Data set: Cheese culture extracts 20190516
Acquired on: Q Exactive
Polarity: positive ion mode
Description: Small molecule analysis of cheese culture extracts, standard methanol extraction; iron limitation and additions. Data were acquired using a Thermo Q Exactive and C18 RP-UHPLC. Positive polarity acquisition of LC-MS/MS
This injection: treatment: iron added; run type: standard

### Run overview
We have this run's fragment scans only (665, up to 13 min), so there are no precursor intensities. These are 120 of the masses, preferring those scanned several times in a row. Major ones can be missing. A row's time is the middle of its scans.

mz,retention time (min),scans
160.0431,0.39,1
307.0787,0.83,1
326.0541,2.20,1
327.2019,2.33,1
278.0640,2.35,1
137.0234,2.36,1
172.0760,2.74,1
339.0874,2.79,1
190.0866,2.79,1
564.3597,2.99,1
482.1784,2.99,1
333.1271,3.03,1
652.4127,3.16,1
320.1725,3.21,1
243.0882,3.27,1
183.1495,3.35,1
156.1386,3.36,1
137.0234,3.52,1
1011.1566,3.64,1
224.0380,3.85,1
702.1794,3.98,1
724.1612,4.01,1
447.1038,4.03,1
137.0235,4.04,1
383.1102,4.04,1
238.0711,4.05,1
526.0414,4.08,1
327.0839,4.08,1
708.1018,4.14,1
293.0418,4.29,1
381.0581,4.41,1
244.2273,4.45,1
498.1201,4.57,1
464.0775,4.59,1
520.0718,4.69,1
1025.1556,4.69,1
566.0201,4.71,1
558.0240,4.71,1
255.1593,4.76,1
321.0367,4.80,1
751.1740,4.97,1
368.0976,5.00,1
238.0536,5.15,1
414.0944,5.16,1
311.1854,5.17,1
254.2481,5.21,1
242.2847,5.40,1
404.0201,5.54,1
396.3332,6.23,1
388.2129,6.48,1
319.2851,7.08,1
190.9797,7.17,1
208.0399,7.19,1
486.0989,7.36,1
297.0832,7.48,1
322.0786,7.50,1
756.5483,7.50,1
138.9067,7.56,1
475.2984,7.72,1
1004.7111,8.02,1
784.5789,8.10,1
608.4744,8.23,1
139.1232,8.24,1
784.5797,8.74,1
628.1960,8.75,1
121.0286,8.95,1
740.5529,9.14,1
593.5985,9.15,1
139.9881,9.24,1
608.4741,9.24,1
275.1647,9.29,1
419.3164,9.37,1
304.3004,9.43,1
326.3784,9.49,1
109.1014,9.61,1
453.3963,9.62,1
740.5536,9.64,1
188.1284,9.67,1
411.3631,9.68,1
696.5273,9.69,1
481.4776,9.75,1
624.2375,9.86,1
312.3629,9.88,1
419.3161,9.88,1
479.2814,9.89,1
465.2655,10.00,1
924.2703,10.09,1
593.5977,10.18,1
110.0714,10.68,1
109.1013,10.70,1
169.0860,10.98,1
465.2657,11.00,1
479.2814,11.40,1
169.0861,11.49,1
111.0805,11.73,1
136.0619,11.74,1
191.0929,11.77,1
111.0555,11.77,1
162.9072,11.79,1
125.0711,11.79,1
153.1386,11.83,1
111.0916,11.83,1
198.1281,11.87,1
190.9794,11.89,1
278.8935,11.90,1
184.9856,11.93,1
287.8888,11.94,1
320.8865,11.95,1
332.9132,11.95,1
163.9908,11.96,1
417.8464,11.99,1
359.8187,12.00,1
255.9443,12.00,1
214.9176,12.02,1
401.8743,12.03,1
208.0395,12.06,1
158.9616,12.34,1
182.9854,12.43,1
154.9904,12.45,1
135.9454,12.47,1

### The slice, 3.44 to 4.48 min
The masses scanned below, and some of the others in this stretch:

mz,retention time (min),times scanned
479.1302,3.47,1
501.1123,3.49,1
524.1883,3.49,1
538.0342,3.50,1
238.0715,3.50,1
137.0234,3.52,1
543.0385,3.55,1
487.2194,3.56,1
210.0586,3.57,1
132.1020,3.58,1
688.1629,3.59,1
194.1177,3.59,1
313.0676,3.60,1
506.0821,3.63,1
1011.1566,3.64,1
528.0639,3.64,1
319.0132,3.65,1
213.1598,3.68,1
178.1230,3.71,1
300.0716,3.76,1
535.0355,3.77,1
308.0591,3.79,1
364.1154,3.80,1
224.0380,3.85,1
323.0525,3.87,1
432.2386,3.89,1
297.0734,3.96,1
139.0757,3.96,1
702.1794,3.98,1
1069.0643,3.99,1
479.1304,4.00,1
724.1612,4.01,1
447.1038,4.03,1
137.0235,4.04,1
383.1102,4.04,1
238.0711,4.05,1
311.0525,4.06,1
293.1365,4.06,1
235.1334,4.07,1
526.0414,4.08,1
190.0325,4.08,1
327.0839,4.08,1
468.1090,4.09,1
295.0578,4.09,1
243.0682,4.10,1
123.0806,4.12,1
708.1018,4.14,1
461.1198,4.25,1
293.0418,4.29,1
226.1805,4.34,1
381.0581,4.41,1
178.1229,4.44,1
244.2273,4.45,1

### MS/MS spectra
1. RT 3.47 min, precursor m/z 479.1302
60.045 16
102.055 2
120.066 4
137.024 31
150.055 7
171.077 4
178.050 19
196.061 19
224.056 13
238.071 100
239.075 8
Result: The ion is C21H23N2O11+.
Peak formulas, by exact mass:
  60.045 C2H6NO+
  120.066 C4H10NO3+
  137.024 C7H5O3+
  150.055 C8H8NO2+
  171.077 C7H11N2O3+
  178.050 C9H8NO3+
  196.061 C9H10NO4+
  224.056 C10H10NO5+
  238.071 C11H12NO5+

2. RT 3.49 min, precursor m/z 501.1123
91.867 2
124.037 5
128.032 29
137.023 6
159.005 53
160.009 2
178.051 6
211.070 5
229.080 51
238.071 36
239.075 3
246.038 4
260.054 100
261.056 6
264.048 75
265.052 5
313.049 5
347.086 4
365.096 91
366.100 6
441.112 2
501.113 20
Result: C21H22N2NaO11+; most likely C21H22N2O11 as [M+Na]+. No structure assigned. This ion alone may not settle the call.
Peak formulas, by exact mass:
  124.037 C4H7NNaO2+
  128.032 C3H7NNaO3+
  137.023 C7H5O3+
  159.005 C7H4NaO3+
  178.051 C9H8NO3+
  211.070 C7H12N2NaO4+
  229.080 C7H14N2NaO5+
  238.071 C11H12NO5+
  260.054 C11H11NNaO5+
  264.048 C10H11NNaO6+
  347.086 C14H16N2NaO7+
  365.096 C14H18N2NaO8+
  501.113 precursor

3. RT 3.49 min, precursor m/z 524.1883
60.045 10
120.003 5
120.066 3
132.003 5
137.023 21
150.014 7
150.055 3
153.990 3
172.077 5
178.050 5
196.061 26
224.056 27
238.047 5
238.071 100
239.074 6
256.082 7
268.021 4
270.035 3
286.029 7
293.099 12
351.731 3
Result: Low-mass fragments fit 137.023 C7H5O3+, 60.045 C2H6NO+.

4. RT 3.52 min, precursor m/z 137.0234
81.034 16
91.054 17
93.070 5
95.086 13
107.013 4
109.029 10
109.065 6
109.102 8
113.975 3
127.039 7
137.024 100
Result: The ion is C7H5O3+. May be an in-source fragment.

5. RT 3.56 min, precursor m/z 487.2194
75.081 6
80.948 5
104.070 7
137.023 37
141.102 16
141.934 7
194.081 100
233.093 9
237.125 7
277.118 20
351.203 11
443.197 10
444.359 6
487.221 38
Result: C24H31N4O7+; most likely C24H30N4O7 as [M+H]+. No structure assigned. Likely class: Benzene and substituted derivatives.
Possible structures (probability):
  19% CC1OC(c2cccc(O)c2O)=NC1C(=O)NCCCNCCCNC(=O)c1cccc(O)c1O as [M+H]+ (in silico)
  6% CC(O)C(NC(=O)c1cccc(O)c1O)C(=O)NCCCNCCCNC(=O)c1cccc(O)c1O as [M+H-H2O]+
  75% not listed
Peak formulas, by exact mass:
  75.081 C4H11O+
  104.070 C4H10NO2+
  137.023 C7H5O3+
  141.102 C7H13N2O+
  194.081 C10H12NO3+
  233.093 C12H13N2O3+
  277.118 C14H17N2O4+
  351.203 C17H27N4O4+
  487.221 precursor

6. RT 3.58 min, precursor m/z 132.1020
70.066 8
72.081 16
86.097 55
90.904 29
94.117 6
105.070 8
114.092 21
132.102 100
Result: C6H14NO2+; most likely C6H13NO2 as [M+H]+. No structure assigned.
Peak formulas, by exact mass:
  70.066 C4H8N+ (loss of C2H6O2)
  72.081 C4H10N+ (loss of C2H4O2)
  86.097 C5H12N+ (loss of CH2O2)
  114.092 C6H12NO+ (loss of H2O)
  132.102 precursor

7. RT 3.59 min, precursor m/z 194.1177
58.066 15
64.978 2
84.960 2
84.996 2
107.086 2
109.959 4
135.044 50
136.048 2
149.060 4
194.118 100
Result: The ion is C11H16NO2+.
Possible structures for C11H16NO2 [M]+ (probability):
  31% (4-carboxyphenyl)methyl-trimethylazanium, C[N+](C)(C)Cc1ccc(C(=O)O)cc1
  5% (3-carboxyphenyl)methyl-trimethylazanium, C[N+](C)(C)Cc1cccc(C(=O)O)c1
  64% not listed
Peak formulas, by exact mass:
  58.066 C3H8N+
  135.044 C8H7O2+ (loss of C3H9N)
  149.060 C9H9O2+ (loss of C2H7N)
  194.118 precursor

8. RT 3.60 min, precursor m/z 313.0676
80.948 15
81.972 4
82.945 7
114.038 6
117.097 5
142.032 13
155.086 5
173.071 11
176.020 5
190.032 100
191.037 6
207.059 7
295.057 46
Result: C13H17N2O3S2+; most likely C13H16N2O3S2 as [M+H]+. No structure assigned.
Possible structures for C13H16N2O3S2 [M+H]+ (probability):
  18% Oc1ccccc1C1=NC(C2NC(C(O)O)CS2)CS1 (in silico)
  82% not listed
Peak formulas, by exact mass:
  114.038 C5H8NS+
  142.032 C6H8NOS+
  155.086 C12H11+
  173.071 C10H9N2O+
  176.020 C6H10NOS2+
  190.032 C10H8NOS+
  207.059 C10H11N2OS+
  295.057 C13H15N2O2S2+ (loss of H2O)

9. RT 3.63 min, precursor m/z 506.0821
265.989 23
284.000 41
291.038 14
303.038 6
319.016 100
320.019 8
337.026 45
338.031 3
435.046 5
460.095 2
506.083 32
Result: Tentative formulas, best first: C23H21N3NaO5S2+ 0.13.

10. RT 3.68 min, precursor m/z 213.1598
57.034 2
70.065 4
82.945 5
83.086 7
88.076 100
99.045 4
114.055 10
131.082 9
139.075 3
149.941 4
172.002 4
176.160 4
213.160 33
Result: C11H21N2O2+; most likely C11H20N2O2 as [M+H]+. No structure assigned.
Possible structures for C11H20N2O2 [M+H]+ (probability):
  24% N-cyclohexylmorpholine-4-carboxamide, O=C(NC1CCCCC1)N1CCOCC1
  76% not listed
Peak formulas, by exact mass:
  83.086 C6H11+
  88.076 C4H10NO+
  114.055 C5H8NO2+ (loss of C6H13N)
  131.082 C5H11N2O2+ (loss of C6H10)
  213.160 precursor

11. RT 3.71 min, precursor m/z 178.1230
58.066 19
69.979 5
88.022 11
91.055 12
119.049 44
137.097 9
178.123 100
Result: The ion is C11H16NO+.
Possible structures for C11H16NO [M]+ (probability):
  17% (3-formylphenyl)methyl-trimethylazanium, C[N+](C)(C)Cc1cccc(C=O)c1
  17% (2-formylphenyl)methyl-trimethylazanium, C[N+](C)(C)Cc1ccccc1C=O
  16% trimethyl(phenacyl)azanium, C[N+](C)(C)CC(=O)c1ccccc1
  4% (4-formylphenyl)methyl-trimethylazanium, C[N+](C)(C)Cc1ccc(C=O)cc1
  46% not listed
Peak formulas, by exact mass:
  58.066 C3H8N+
  91.055 C7H7+ (loss of C4H9NO)
  119.049 C8H7O+ (loss of C3H9N)
  137.097 C9H13O+ (loss of C2H3N)
  178.123 precursor

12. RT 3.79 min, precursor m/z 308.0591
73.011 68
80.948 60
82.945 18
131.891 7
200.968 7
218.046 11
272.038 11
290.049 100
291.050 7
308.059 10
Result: Best ion formula, uncertain: C14H14NO5S+.
Peak formulas, by exact mass:
  73.011 C3H5S+
  218.046 C11H8NO4+ (loss of C3H6OS)
  272.038 C14H10NO3S+ (loss of 2 H2O)
  290.049 C14H12NO4S+ (loss of H2O)
  308.059 precursor

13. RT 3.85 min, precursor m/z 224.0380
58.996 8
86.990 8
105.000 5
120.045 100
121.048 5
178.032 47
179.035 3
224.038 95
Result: Neutral formula C10H9NO3S ([M+H]+); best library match Dihydroaeruginoic acid, SMILES O=C(O)C1CSC(c2ccccc2O)=N1.
Peak formulas, by exact mass:
  58.996 C2H3S+
  86.990 C3H3OS+
  105.000 C3H5O2S+
  120.045 C7H6NO+
  178.032 C9H8NOS+ (loss of CH2O2)
  224.038 precursor

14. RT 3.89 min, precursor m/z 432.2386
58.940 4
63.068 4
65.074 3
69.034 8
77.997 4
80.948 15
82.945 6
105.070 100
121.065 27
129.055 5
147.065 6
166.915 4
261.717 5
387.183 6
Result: Best ion formula, uncertain: C24H34NO6+.
Peak formulas, by exact mass:
  69.034 C4H5O+
  105.070 C8H9+
  121.065 C8H9O+
  129.055 C6H9O3+
  147.065 C6H11O4+

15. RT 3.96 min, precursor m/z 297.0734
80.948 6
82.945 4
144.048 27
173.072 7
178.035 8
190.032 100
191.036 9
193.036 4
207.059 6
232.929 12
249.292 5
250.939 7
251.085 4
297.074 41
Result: [M+H]+ of C13H16N2O2S2, probably OCC1CSC(C2CSC(c3ccccc3O)=N2)N1.
Possible structures for C13H16N2O2S2 [M+H]+ (probability):
  75% OCC1CSC(C2CSC(c3ccccc3O)=N2)N1
  25% not listed
Peak formulas, by exact mass:
  144.048 C6H10NOS+
  173.072 C10H9N2O+
  178.035 C6H12NOS2+
  190.032 C10H8NOS+
  193.036 C7H13O2S2+
  207.059 C10H11N2OS+ (loss of C3H6OS)
  251.085 C12H15N2O2S+ (loss of CH2S)
  297.074 precursor

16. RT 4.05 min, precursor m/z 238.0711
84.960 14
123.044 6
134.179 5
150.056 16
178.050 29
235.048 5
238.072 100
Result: C11H12NO5+; most likely C11H11NO5 as [M+H]+. No structure assigned.
Possible structures for C11H11NO5 [M+H]+ (probability):
  10% COC(=O)C1COC(c2cccc(O)c2O)=N1 (in silico)
  3% COC(=O)C1COC(c2ccc(O)cc2O)=N1 (in silico)
  87% not listed
Peak formulas, by exact mass:
  123.044 C7H7O2+
  150.056 C8H8NO2+ (loss of C3H4O3)
  178.050 C9H8NO3+ (loss of C2H4O2)
  238.072 precursor

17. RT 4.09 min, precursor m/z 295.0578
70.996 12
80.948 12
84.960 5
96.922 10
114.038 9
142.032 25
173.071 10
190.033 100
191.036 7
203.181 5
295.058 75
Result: Best ion formula, uncertain: C13H15N2O2S2+. May be an in-source fragment.
Peak formulas, by exact mass:
  70.996 C3H3S+
  114.038 C5H8NS+
  142.032 C6H8NOS+
  173.071 C10H9N2O+
  190.033 C10H8NOS+
  295.058 precursor

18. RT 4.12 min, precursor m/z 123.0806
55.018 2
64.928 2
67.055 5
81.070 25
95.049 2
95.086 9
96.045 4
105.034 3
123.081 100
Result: C8H11O+; most likely C8H10O as [M+H]+. No structure assigned.
Possible structures for C8H10O [M+H]+ (probability):
  9% 4-Ethylphenol, CCc1ccc(O)cc1
  4% 2-Phenylethanol, OCCc1ccccc1
  3% 2-Ethylphenol, CCc1ccccc1O
  3% 2-Methylbenzyl alcohol, Cc1ccccc1CO
  81% not listed
Peak formulas, by exact mass:
  55.018 C3H3O+ (loss of C5H8)
  67.055 C5H7+ (loss of C3H4O)
  81.070 C6H9+ (loss of C2H2O)
  95.049 C6H7O+ (loss of C2H4)
  95.086 C7H11+ (loss of CO)
  123.081 precursor

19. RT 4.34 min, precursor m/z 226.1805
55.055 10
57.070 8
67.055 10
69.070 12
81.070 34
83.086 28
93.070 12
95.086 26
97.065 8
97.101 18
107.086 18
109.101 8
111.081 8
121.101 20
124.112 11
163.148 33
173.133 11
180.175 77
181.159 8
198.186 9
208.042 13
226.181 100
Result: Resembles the [M+H-H2O]+ spectrum of FA 13:1;O2 (m/z 227.1642); the precursor differs by +HN -O. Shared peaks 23, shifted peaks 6. Ion formula C13H24NO2+. Probably O replaced by NH (such as acid to amide); the site is not known. The scaffold is a hypothesis.
Peak formulas, by exact mass:
  55.055 C4H7+
  57.070 C4H9+
  67.055 C5H7+
  69.070 C5H9+
  81.070 C6H9+
  83.086 C6H11+
  93.070 C7H9+
  95.086 C7H11+
  97.065 C6H9O+
  97.101 C7H13+
  107.086 C8H11+
  109.101 C8H13+
  111.081 C7H11O+
  121.101 C9H13+
  124.112 C8H14N+
  163.148 C12H19+ (loss of CH5NO2)
  180.175 C12H22N+ (loss of CH2O2)
  181.159 C12H21O+ (loss of CH3NO)
  226.181 precursor

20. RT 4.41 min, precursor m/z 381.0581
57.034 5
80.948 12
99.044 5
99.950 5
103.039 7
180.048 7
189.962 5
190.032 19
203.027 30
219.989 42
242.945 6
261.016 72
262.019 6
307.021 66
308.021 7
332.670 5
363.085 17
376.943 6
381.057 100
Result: Low-mass fragments fit 103.039 C4H7O3+, 99.044 C5H7O2+, 57.034 C3H5O+.

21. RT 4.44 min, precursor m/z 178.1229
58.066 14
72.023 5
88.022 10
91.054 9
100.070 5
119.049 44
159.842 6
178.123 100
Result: The ion is C11H16NO+.
Possible structures for C11H16NO [M]+ (probability):
  17% (3-formylphenyl)methyl-trimethylazanium, C[N+](C)(C)Cc1cccc(C=O)c1
  17% (2-formylphenyl)methyl-trimethylazanium, C[N+](C)(C)Cc1ccccc1C=O
  16% trimethyl(phenacyl)azanium, C[N+](C)(C)CC(=O)c1ccccc1
  4% (4-formylphenyl)methyl-trimethylazanium, C[N+](C)(C)Cc1ccc(C=O)cc1
  46% not listed
Peak formulas, by exact mass:
  58.066 C3H8N+
  91.054 C7H7+ (loss of C4H9NO)
  119.049 C8H7O+ (loss of C3H9N)
  178.123 precursor

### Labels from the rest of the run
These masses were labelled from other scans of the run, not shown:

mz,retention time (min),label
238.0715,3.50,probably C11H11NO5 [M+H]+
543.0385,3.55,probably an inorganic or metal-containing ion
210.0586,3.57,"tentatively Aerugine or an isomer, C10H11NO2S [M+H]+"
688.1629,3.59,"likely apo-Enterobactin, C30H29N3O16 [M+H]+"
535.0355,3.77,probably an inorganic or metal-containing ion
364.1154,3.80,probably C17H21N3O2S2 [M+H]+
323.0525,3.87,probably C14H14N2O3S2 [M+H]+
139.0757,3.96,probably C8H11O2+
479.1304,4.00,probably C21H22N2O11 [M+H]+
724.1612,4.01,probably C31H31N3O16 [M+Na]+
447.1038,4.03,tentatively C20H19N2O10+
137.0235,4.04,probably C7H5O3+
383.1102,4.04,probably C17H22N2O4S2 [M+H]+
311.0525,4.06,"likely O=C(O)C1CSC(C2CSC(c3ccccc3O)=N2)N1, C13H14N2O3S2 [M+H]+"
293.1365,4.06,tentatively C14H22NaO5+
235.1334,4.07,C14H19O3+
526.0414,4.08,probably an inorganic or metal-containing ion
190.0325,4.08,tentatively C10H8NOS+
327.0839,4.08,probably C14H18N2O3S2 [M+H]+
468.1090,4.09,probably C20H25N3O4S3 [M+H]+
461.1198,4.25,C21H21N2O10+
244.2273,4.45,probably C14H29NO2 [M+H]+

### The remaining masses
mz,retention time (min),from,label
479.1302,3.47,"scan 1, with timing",probably [M+H]+ of the molecule that gives 501.1123 (C21H22N2O11)
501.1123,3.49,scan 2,probably C21H22N2O11 [M+Na]+
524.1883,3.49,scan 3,unknown
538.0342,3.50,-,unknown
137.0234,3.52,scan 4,probably C7H5O3+
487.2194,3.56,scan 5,probably C24H30N4O7 [M+H]+
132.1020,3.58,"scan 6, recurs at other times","probably C6H13NO2 [M+H]+ (perhaps background, or a peak's tail)"
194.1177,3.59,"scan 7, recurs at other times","C11H16NO2+ (perhaps background, or a peak's tail)"
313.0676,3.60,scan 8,probably C13H16N2O3S2 [M+H]+
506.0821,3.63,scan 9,unknown
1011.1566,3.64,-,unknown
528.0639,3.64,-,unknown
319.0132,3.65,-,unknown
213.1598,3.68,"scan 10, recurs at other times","probably C11H20N2O2 [M+H]+ (perhaps background, or a peak's tail)"
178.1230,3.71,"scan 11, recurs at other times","C11H16NO+ (perhaps background, or a peak's tail)"
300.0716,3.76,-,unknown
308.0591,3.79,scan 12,tentatively C14H14NO5S+
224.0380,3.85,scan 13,"putatively Dihydroaeruginoic acid, C10H9NO3S [M+H]+"
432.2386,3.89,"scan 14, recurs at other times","tentatively C24H34NO6+ (perhaps background, or a peak's tail)"
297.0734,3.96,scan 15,"likely OCC1CSC(C2CSC(c3ccccc3O)=N2)N1, C13H16N2O2S2 [M+H]+"
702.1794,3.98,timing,probably [M+H]+ of the molecule that gives 724.1612 (C31H31N3O16)
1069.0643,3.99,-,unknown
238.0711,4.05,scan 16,probably C11H11NO5 [M+H]+
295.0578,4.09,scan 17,tentatively C13H15N2O2S2+
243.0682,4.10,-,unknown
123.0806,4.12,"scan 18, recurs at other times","probably C8H10O [M+H]+ (perhaps background, or a peak's tail)"
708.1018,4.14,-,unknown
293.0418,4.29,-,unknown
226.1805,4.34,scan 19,C13H24NO2+
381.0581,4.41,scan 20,unknown
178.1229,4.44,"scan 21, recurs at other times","C11H16NO+ (perhaps background, or a peak's tail)"

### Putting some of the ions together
- At 3.49 min, 2 masses probably come from one molecule, C21H22N2O11: 501.1123 [M+Na]+ and 479.1302 [M+H]+.
- At 4.01 min, 2 masses probably come from one molecule, C31H31N3O16: 724.1612 [M+Na]+ and 702.1794 [M+H]+.